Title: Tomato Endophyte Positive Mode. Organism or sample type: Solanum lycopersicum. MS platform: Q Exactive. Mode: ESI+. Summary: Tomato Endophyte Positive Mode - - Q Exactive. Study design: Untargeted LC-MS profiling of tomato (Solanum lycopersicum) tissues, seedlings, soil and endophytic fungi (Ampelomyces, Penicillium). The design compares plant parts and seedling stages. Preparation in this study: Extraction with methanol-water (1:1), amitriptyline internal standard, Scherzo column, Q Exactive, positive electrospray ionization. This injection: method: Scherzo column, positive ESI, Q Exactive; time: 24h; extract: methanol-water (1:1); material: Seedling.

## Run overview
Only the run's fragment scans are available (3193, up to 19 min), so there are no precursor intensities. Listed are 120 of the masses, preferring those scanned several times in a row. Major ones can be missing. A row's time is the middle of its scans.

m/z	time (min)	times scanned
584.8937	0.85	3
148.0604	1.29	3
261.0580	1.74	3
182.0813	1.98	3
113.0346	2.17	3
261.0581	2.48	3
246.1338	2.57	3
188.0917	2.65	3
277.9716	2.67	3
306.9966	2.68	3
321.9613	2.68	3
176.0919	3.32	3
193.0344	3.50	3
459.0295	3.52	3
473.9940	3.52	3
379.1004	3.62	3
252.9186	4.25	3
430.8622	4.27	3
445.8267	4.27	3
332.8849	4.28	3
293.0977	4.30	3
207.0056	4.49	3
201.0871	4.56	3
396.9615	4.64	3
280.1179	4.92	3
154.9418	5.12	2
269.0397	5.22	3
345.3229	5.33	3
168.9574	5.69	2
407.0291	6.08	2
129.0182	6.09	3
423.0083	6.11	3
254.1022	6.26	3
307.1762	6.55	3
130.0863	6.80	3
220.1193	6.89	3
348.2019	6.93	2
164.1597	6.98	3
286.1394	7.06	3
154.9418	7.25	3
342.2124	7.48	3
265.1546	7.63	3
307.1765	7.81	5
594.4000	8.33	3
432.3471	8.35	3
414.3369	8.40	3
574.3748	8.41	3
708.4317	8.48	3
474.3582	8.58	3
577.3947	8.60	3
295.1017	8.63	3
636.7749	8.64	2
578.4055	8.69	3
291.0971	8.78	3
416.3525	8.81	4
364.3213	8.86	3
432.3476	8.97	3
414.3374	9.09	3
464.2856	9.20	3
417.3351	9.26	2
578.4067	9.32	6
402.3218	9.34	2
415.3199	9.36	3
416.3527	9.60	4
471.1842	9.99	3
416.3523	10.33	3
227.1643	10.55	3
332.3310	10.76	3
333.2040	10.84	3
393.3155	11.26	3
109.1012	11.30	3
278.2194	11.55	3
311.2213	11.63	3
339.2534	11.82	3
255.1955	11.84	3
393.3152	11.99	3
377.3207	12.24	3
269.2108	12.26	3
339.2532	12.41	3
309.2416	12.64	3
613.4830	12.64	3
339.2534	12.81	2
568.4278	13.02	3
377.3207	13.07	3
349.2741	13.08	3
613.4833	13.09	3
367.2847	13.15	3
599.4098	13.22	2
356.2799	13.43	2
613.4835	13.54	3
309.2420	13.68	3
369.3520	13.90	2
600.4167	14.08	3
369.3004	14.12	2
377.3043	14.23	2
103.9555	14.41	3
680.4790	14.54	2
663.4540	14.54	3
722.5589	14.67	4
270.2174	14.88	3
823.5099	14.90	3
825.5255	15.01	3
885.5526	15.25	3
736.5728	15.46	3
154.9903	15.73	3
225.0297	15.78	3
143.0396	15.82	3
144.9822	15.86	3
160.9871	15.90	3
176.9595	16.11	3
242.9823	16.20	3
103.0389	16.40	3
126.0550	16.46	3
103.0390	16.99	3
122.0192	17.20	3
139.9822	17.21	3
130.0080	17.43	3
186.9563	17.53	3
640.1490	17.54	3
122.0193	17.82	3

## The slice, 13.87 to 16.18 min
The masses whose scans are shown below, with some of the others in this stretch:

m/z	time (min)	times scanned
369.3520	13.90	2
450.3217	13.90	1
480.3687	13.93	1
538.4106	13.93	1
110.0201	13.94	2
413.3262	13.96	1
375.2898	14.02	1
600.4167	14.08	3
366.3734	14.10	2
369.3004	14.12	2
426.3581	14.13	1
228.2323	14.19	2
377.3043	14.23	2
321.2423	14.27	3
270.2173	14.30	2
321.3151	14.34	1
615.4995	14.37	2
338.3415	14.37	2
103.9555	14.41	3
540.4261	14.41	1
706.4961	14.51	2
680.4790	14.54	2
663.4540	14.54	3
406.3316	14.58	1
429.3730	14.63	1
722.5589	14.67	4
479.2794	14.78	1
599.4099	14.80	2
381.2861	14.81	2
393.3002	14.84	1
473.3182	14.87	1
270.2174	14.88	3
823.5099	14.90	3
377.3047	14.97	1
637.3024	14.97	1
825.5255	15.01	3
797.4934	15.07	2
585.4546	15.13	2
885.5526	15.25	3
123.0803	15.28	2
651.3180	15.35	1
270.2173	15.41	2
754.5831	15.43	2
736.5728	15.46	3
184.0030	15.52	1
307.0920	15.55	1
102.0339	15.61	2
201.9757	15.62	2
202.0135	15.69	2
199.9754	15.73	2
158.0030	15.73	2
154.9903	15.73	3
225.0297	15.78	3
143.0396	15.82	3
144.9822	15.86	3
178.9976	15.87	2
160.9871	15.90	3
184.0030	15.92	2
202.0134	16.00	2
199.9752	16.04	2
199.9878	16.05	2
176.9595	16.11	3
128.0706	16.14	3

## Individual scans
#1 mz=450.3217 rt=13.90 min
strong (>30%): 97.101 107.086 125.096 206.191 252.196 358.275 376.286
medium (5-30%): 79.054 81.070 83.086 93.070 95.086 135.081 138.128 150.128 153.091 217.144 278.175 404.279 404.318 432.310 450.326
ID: Ion formula C26H44NO5+; adduct and structure open. Confidence 1.00.
Peak assignments: 450.326 C26H44NO5+ (precursor); 432.310 C26H42NO4+ (H2O lost); 404.318 C25H42NO3+ (CH2O2 lost); 404.279 C24H38NO4+ (C2H6O lost); 376.286 C23H38NO3+ (C3H6O2 lost); 358.275 C23H36NO2+ (C3H8O3 lost); 278.175 C16H24NO3+; 252.196 C15H26NO2+; 217.144 C11H21O4+; 206.191 C14H24N+; 153.091 C9H13O2+; 150.128 C10H16N+; 138.128 C9H16N+; 135.081 C9H11O+; 125.096 C8H13O+; 107.086 C8H11+; 97.101 C7H13+; 95.086 C7H11+; 93.070 C7H9+; 83.086 C6H11+; 81.070 C6H9+; 79.054 C6H7+

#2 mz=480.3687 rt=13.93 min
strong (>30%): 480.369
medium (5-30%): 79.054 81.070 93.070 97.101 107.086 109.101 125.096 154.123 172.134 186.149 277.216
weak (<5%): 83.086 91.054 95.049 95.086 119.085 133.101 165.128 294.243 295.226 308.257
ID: Formula C28H49NO5 ([M+H]+), rings plus double bonds: 5. No structure assigned.
Peak assignments: 480.369 C28H50NO5+ (precursor); 308.257 C19H34NO2+; 295.226 C18H31O3+; 294.243 C18H32NO2+; 277.216 C18H29O2+; 186.149 C10H20NO2+; 172.134 C9H18NO2+; 165.128 C11H17O+; 154.123 C9H16NO+; 133.101 C10H13+; 125.096 C8H13O+; 119.085 C9H11+; 109.101 C8H13+; 107.086 C8H11+; 97.101 C7H13+; 95.086 C7H11+; 95.049 C6H7O+; 93.070 C7H9+; 91.054 C7H7+; 83.086 C6H11+; 81.070 C6H9+; 79.054 C6H7+

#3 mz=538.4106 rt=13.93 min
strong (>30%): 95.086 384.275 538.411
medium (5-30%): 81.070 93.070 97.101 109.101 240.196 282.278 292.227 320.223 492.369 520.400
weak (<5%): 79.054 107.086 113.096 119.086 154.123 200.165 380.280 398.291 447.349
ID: Ion formula C31H56NO6+; adduct and structure open. Confidence 0.96.
Peak assignments: 538.411 C31H56NO6+ (precursor); 520.400 C31H54NO5+ (H2O lost); 492.369 C29H50NO5+ (C2H6O lost); 384.275 C21H38NO5+; 320.223 C19H30NO3+; 292.227 C18H30NO2+; 240.196 C14H26NO2+; 113.096 C7H13O+; 109.101 C8H13+; 97.101 C7H13+; 95.086 C7H11+; 93.070 C7H9+; 81.070 C6H9+

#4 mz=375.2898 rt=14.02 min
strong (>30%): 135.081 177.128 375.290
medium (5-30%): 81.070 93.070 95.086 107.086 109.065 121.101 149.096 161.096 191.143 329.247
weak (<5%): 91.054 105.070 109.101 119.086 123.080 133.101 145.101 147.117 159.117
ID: Ion formula C24H39O3+; adduct and structure open. Confidence 0.96.
Peak assignments: 375.290 C24H39O3+ (precursor); 329.247 C22H33O2+ (C2H6O lost); 191.143 C13H19O+; 177.128 C12H17O+; 161.096 C11H13O+; 159.117 C12H15+; 149.096 C10H13O+; 147.117 C11H15+; 145.101 C11H13+; 135.081 C9H11O+; 133.101 C10H13+; 123.080 C8H11O+; 121.101 C9H13+; 119.086 C9H11+; 109.065 C7H9O+; 107.086 C8H11+; 105.070 C8H9+; 95.086 C7H11+; 93.070 C7H9+; 91.054 C7H7+; 81.070 C6H9+

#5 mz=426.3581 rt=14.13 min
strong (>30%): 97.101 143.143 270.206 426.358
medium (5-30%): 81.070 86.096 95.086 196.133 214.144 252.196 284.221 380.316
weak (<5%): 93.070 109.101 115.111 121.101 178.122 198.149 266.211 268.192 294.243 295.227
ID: Ion formula C25H48NO4+; adduct and structure open. Confidence 0.95.
Peak assignments: 426.358 C25H48NO4+ (precursor); 380.316 C23H42NO3+ (C2H6O lost); 294.243 C18H32NO2+; 284.221 C16H30NO3+; 270.206 C15H28NO3+; 252.196 C15H26NO2+; 214.144 C11H20NO3+; 198.149 C11H20NO2+; 196.133 C11H18NO2+; 143.143 C9H19O+; 97.101 C7H13+; 95.086 C7H11+; 93.070 C7H9+; 86.096 C5H12N+; 81.070 C6H9+

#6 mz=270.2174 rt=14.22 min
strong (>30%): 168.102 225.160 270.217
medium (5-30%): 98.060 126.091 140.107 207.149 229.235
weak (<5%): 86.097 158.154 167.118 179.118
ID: Likely formula C14H27N3O2 ([M+H]+, ion C14H28N3O2+). Confidence 0.90.
Peak assignments: 270.217 C14H28N3O2+ (precursor); 225.160 C12H21N2O2+ (C2H7N lost); 207.149 C12H19N2O+; 168.102 C9H14NO2+; 167.118 C9H15N2O+; 140.107 C8H14NO+; 126.091 C7H12NO+; 98.060 C5H8NO+

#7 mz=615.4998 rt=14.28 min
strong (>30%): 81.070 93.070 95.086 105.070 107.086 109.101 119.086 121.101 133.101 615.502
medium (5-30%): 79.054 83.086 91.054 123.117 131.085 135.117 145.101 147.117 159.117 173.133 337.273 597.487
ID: Ion formula C39H67O5+; adduct and structure open. Confidence 0.99. Class: Glycerolipids.
Peak assignments: 615.502 C39H67O5+ (precursor); 597.487 C39H65O4+ (H2O lost); 337.273 C21H37O3+; 173.133 C13H17+; 159.117 C12H15+; 147.117 C11H15+; 145.101 C11H13+; 135.117 C10H15+; 133.101 C10H13+; 131.085 C10H11+; 123.117 C9H15+; 121.101 C9H13+; 119.086 C9H11+; 109.101 C8H13+; 107.086 C8H11+; 105.070 C8H9+; 95.086 C7H11+; 93.070 C7H9+; 91.054 C7H7+; 83.086 C6H11+; 81.070 C6H9+; 79.054 C6H7+

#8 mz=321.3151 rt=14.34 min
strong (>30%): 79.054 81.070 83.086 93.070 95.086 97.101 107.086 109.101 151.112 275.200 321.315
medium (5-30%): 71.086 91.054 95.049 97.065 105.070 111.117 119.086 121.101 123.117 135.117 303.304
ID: Ion formula C22H41O+; adduct and structure open. Confidence 0.97.
Peak assignments: 321.315 C22H41O+ (precursor); 303.304 C22H39+ (H2O lost); 151.112 C10H15O+; 135.117 C10H15+; 123.117 C9H15+; 121.101 C9H13+; 119.086 C9H11+; 111.117 C8H15+; 109.101 C8H13+; 107.086 C8H11+; 105.070 C8H9+; 97.101 C7H13+; 97.065 C6H9O+; 95.086 C7H11+; 95.049 C6H7O+; 93.070 C7H9+; 91.054 C7H7+; 83.086 C6H11+; 81.070 C6H9+; 79.054 C6H7+; 71.086 C5H11+

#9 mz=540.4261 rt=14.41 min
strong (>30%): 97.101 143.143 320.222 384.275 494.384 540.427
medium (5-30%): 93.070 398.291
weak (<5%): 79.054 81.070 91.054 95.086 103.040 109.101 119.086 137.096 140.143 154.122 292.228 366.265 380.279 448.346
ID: Ion formula C31H58NO6+; adduct and structure open. Confidence 0.99.
Peak assignments: 540.427 C31H58NO6+ (precursor); 494.384 C29H52NO5+ (C2H6O lost); 398.291 C22H40NO5+; 384.275 C21H38NO5+; 366.265 C21H36NO4+; 143.143 C9H19O+; 97.101 C7H13+; 93.070 C7H9+; 81.070 C6H9+

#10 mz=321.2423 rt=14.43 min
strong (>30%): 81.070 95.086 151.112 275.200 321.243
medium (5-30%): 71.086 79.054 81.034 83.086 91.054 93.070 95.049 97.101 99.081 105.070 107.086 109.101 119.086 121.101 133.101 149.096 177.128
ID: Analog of FA 18:3;O; mass difference +26.0157, +C2H2. 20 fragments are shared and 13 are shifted. Formula C20H32O3, [M+H]+. Suggests C2H2 more (two carbons and a double bond). The formula is firmer than the structure.
Peak assignments: 321.243 C20H33O3+ (precursor); 177.128 C12H17O+; 151.112 C10H15O+; 149.096 C10H13O+; 133.101 C10H13+; 121.101 C9H13+; 119.086 C9H11+; 109.101 C8H13+; 107.086 C8H11+; 105.070 C8H9+; 99.081 C6H11O+; 97.101 C7H13+; 95.086 C7H11+; 95.049 C6H7O+; 93.070 C7H9+; 91.054 C7H7+; 83.086 C6H11+; 81.070 C6H9+; 81.034 C5H5O+; 79.054 C6H7+; 71.086 C5H11+

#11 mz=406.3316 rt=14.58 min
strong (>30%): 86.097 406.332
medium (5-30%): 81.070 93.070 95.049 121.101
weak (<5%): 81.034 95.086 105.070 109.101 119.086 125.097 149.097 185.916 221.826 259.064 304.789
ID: Ion formula C25H44NO3+; adduct and structure open. Confidence 0.99.
Peak assignments: 406.332 C25H44NO3+ (precursor); 149.097 C10H13O+; 125.097 C8H13O+; 121.101 C9H13+; 119.086 C9H11+; 109.101 C8H13+; 105.070 C8H9+; 95.086 C7H11+; 95.049 C6H7O+; 93.070 C7H9+; 86.097 C5H12N+; 81.070 C6H9+; 81.034 C5H5O+

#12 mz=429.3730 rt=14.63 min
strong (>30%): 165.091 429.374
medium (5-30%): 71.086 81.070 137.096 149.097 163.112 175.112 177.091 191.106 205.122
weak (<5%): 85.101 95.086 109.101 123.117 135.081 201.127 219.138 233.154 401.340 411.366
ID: Ion formula C29H49O2+; adduct and structure open. Confidence 0.98. Class: Prenol lipids.
Peak assignments: 429.374 C29H49O2+ (precursor); 233.154 C15H21O2+; 219.138 C14H19O2+; 205.122 C13H17O2+; 191.106 C12H15O2+; 177.091 C11H13O2+; 175.112 C12H15O+; 165.091 C10H13O2+; 163.112 C11H15O+; 149.097 C10H13O+; 137.096 C9H13O+; 135.081 C9H11O+; 109.101 C8H13+; 95.086 C7H11+; 85.101 C6H13+; 81.070 C6H9+; 71.086 C5H11+

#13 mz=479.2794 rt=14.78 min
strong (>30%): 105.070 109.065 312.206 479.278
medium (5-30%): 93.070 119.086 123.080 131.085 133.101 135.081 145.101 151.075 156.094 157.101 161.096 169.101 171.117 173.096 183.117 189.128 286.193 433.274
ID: Ion formula C30H39O5+; adduct and structure open. Confidence 0.98.
Peak assignments: 479.278 C30H39O5+ (precursor); 433.274 C29H37O3+ (CH2O2 lost); 286.193 C19H26O2+•; 189.128 C13H17O+; 183.117 C14H15+; 173.096 C12H13O+; 171.117 C13H15+; 169.101 C13H13+; 161.096 C11H13O+; 157.101 C12H13+; 156.094 C12H12+•; 151.075 C9H11O2+; 145.101 C11H13+; 135.081 C9H11O+; 133.101 C10H13+; 131.085 C10H11+; 123.080 C8H11O+; 119.086 C9H11+; 109.065 C7H9O+; 105.070 C8H9+; 93.070 C7H9+

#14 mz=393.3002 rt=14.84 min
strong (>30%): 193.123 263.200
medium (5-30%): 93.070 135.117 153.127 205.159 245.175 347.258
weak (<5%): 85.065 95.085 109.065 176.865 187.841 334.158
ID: Precursor ion composition C24H41O4+; no structure assigned.
Peak assignments: 347.258 C22H35O3+ (C2H6O lost); 263.200 C17H27O2+; 245.175 C13H25O4+; 205.159 C14H21O+; 193.123 C12H17O2+; 153.127 C10H17O+; 135.117 C10H15+; 109.065 C7H9O+; 93.070 C7H9+

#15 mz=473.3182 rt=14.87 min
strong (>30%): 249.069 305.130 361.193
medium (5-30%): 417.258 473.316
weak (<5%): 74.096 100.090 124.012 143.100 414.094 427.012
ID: Likely formula C29H45O3P ([M+H]+, ion C29H46O3P+). Confidence 0.91. Class: Benzene and substituted derivatives.
Candidates for C29H45O3P [M+H]+, with the chance of each: CC(C)(C)c1ccc(OP(C)(=O)Oc2ccc(C(C)(C)C)cc2C(C)(C)C)c(C(C)(C)C)c1: 25%; bis(2,4-ditert-butylphenyl) methyl phosphite, COP(Oc1ccc(C(C)(C)C)cc1C(C)(C)C)Oc1ccc(C(C)(C)C)cc1C(C)(C)C: 14%; Cc1cc(C(C)(C)C)c(OP(O)Oc2ccc(C(C)(C)C)cc2C(C)(C)C)c(C(C)(C)C)c1: 11%; something else: 50%
Peak assignments: 473.316 C29H46O3P+ (precursor); 417.258 C25H38O3P+ (C4H8 lost); 361.193 C21H30O3P+; 305.130 C17H22O3P+; 249.069 C13H14O3P+

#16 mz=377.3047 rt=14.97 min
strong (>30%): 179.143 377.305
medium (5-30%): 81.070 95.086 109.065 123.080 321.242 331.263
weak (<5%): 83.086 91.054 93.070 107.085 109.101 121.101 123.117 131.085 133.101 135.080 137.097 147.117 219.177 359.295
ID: Ion formula probably C24H41O3+. Confidence 0.84.
Peak assignments: 377.305 C24H41O3+ (precursor); 331.263 C22H35O2+ (C2H6O lost); 321.242 C20H33O3+ (C4H8 lost); 179.143 C12H19O+; 137.097 C9H13O+; 123.080 C8H11O+; 109.065 C7H9O+; 107.085 C8H11+; 95.086 C7H11+; 93.070 C7H9+; 83.086 C6H11+; 81.070 C6H9+

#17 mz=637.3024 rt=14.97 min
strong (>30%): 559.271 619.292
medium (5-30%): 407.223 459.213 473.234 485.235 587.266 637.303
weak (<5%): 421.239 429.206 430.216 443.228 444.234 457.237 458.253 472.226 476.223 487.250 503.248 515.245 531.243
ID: Likely formula C37H40N4O6 ([M+H]+, ion C37H41N4O6+). Confidence 0.96.
Peak assignments: 637.303 C37H41N4O6+ (precursor); 619.292 C37H39N4O5+ (H2O lost); 587.266 C36H35N4O4+; 559.271 C35H35N4O3+ (C2H6O3 lost)

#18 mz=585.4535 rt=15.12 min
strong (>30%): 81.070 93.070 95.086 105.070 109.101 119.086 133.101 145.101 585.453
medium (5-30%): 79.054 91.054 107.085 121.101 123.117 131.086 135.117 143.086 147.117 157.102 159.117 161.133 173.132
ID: Ion formula C37H61O5+; adduct and structure open. Confidence 0.97.
Peak assignments: 585.453 C37H61O5+ (precursor); 173.132 C13H17+; 161.133 C12H17+; 159.117 C12H15+; 157.102 C12H13+; 147.117 C11H15+; 145.101 C11H13+; 143.086 C11H11+; 135.117 C10H15+; 133.101 C10H13+; 131.086 C10H11+; 123.117 C9H15+; 121.101 C9H13+; 119.086 C9H11+; 109.101 C8H13+; 107.085 C8H11+; 105.070 C8H9+; 95.086 C7H11+; 93.070 C7H9+; 91.054 C7H7+; 81.070 C6H9+; 79.054 C6H7+

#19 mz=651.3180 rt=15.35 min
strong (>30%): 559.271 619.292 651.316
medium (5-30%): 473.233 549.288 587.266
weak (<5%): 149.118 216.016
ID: Likely formula C38H42N4O6 ([M+H]+, ion C38H43N4O6+). Confidence 0.97.
Peak assignments: 651.316 C38H43N4O6+ (precursor); 619.292 C37H39N4O5+ (CH4O lost); 587.266 C36H35N4O4+; 559.271 C35H35N4O3+ (C3H8O3 lost); 549.288 C34H37N4O3+; 149.118 C7H17O3+

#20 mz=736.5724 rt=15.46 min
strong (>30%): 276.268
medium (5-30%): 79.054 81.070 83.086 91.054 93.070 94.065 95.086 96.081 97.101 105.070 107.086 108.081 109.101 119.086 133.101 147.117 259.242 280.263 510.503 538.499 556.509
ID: Likely formula C43H77NO8 ([M+H]+, ion C43H78NO8+). Confidence 0.92.
Peak assignments: 556.509 C37H66NO2+; 538.499 C37H64NO+; 510.503 C36H64N+; 280.263 C18H34NO+; 276.268 C19H34N+; 259.242 C19H31+; 147.117 C11H15+; 133.101 C10H13+; 119.086 C9H11+; 109.101 C8H13+; 108.081 C7H10N+; 107.086 C8H11+; 105.070 C8H9+; 97.101 C7H13+; 96.081 C6H10N+; 95.086 C7H11+; 94.065 C6H8N+; 93.070 C7H9+; 91.054 C7H7+; 83.086 C6H11+; 81.070 C6H9+; 79.054 C6H7+

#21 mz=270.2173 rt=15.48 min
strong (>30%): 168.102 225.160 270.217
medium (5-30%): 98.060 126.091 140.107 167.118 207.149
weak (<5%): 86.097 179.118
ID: Likely formula C14H27N3O2 ([M+H]+, ion C14H28N3O2+). Confidence 0.90.
Peak assignments: 270.217 C14H28N3O2+ (precursor); 225.160 C12H21N2O2+ (C2H7N lost); 207.149 C12H19N2O+; 168.102 C9H14NO2+; 167.118 C9H15N2O+; 140.107 C8H14NO+; 126.091 C7H12NO+; 98.060 C5H8NO+

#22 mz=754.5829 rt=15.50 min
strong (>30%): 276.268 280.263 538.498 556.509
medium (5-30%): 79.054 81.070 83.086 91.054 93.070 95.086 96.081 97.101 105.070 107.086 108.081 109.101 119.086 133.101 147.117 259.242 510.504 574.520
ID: Likely formula C43H79NO9 ([M+H]+, ion C43H80NO9+). Confidence 0.92.
Peak assignments: 574.520 C37H68NO3+; 556.509 C37H66NO2+; 510.504 C36H64N+; 280.263 C18H34NO+; 276.268 C19H34N+; 259.242 C19H31+; 147.117 C11H15+; 133.101 C10H13+; 119.086 C9H11+; 109.101 C8H13+; 108.081 C7H10N+; 107.086 C8H11+; 105.070 C8H9+; 97.101 C7H13+; 96.081 C6H10N+; 95.086 C7H11+; 93.070 C7H9+; 91.054 C7H7+; 83.086 C6H11+; 81.070 C6H9+; 79.054 C6H7+

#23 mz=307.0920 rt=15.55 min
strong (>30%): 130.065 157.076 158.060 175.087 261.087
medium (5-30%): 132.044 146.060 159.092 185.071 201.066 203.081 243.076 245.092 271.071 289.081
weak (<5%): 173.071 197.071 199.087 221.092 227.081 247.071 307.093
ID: Likely formula C14H14N2O6 ([M+H]+, ion C14H15N2O6+). Confidence 0.98.
Peak assignments: 307.093 C14H15N2O6+ (precursor); 289.081 C14H13N2O5+ (H2O lost); 271.071 C14H11N2O4+ (2 H2O lost); 261.087 C13H13N2O4+ (CH2O2 lost); 245.092 C13H13N2O3+ (CH2O3 lost); 243.076 C13H11N2O3+ (CH2O2 + H2O lost); 227.081 C13H11N2O2+ (CH4O4 lost); 203.081 C11H11N2O2+; 201.066 C11H9N2O2+; 185.071 C11H9N2O+; 175.087 C10H11N2O+; 173.071 C10H9N2O+; 159.092 C10H11N2+; 158.060 C10H8NO+; 157.076 C10H9N2+; 146.060 C9H8NO+; 132.044 C8H6NO+; 130.065 C9H8N+

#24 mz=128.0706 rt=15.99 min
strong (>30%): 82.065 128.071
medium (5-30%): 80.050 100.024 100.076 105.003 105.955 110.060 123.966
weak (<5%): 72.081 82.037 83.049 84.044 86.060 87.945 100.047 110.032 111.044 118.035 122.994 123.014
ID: Ion formula C6H10NO2+; adduct and structure open. Confidence 0.97.
Peak assignments: 128.071 C6H10NO2+ (precursor); 111.044 C6H7O2+ (NH3 lost); 110.060 C6H8NO+ (H2O lost); 100.076 C5H10NO+ (CO lost); 86.060 C4H8NO+ (C2H2O lost); 84.044 C4H6NO+ (C2H4O lost); 83.049 C5H7O+ (CH3NO lost); 82.065 C5H8N+ (CH2O2 lost); 80.050 C5H6N+ (CH4O2 lost)

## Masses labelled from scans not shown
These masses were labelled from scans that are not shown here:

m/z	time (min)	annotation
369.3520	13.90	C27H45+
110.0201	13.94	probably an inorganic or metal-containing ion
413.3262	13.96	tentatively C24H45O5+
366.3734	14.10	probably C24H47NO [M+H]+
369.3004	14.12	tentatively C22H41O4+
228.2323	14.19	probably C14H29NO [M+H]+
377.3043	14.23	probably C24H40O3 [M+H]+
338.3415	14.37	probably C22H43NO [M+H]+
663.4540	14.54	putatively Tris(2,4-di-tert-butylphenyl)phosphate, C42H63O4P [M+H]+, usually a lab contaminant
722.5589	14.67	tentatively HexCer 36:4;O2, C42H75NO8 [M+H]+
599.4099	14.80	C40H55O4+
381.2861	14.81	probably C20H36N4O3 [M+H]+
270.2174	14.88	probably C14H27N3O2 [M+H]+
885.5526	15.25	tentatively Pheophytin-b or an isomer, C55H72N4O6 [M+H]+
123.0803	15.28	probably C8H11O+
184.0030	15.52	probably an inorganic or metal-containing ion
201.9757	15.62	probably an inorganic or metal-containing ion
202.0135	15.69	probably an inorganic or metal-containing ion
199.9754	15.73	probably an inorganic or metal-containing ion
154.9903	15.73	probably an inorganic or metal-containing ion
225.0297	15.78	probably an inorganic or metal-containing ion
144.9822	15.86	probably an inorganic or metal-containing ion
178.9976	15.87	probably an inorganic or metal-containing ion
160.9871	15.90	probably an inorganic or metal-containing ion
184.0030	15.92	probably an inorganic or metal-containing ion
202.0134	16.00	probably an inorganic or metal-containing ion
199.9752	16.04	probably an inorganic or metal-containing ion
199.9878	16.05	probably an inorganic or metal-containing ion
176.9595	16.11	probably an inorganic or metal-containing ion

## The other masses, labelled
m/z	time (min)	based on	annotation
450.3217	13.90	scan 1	C26H44NO5+
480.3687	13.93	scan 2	probably C28H49NO5 [M+H]+
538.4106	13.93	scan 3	C31H56NO6+
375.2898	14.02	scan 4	C24H39O3+
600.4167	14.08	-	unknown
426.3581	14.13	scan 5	C25H48NO4+
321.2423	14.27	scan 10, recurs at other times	probably C20H32O3 [M+H]+ (perhaps background, or a peak's tail)
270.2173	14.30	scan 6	probably C14H27N3O2 [M+H]+
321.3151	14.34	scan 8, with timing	probably [M+H-NH3]+ of the molecule that gives 338.3415 (C22H43NO)
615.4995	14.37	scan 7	C39H67O5+
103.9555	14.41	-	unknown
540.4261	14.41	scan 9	C31H58NO6+
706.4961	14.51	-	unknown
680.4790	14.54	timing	probably [M+NH4]+ of the molecule that gives 663.4540 (putatively Tris(2,4-di-tert-butylphenyl)phosphate), usually a lab contaminant
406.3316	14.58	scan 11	C25H44NO3+
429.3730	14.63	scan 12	C29H49O2+
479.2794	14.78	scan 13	C30H39O5+
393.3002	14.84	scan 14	C24H41O4+
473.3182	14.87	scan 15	probably C29H45O3P [M+H]+
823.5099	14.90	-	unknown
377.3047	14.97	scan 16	tentatively C24H41O3+
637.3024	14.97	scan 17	probably C37H40N4O6 [M+H]+
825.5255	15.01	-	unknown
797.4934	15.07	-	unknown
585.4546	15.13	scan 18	C37H61O5+
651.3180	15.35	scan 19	probably C38H42N4O6 [M+H]+
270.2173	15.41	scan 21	probably C14H27N3O2 [M+H]+
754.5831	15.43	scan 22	probably C43H79NO9 [M+H]+
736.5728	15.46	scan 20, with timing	probably [M+H-H2O]+ of the molecule that gives 754.5831 (C43H79NO9)
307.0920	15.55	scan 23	probably C14H14N2O6 [M+H]+
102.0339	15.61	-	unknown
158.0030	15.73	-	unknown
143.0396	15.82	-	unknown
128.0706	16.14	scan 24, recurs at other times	C6H10NO2+ (perhaps background, or a peak's tail)

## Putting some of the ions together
- At 14.37 min, 2 masses probably come from one molecule, C22H43NO: 338.3415 [M+H]+ and 321.3151 [M+H-NH3]+.
- At 14.54 min, 2 masses probably come from one molecule, putatively Tris(2,4-di-tert-butylphenyl)phosphate (C42H63O4P), usually a lab contaminant: 663.4540 [M+H]+ and 680.4790 [M+NH4]+.
- At 15.43 min, 2 masses probably come from one molecule, C43H79NO9: 754.5831 [M+H]+ and 736.5728 [M+H-H2O]+.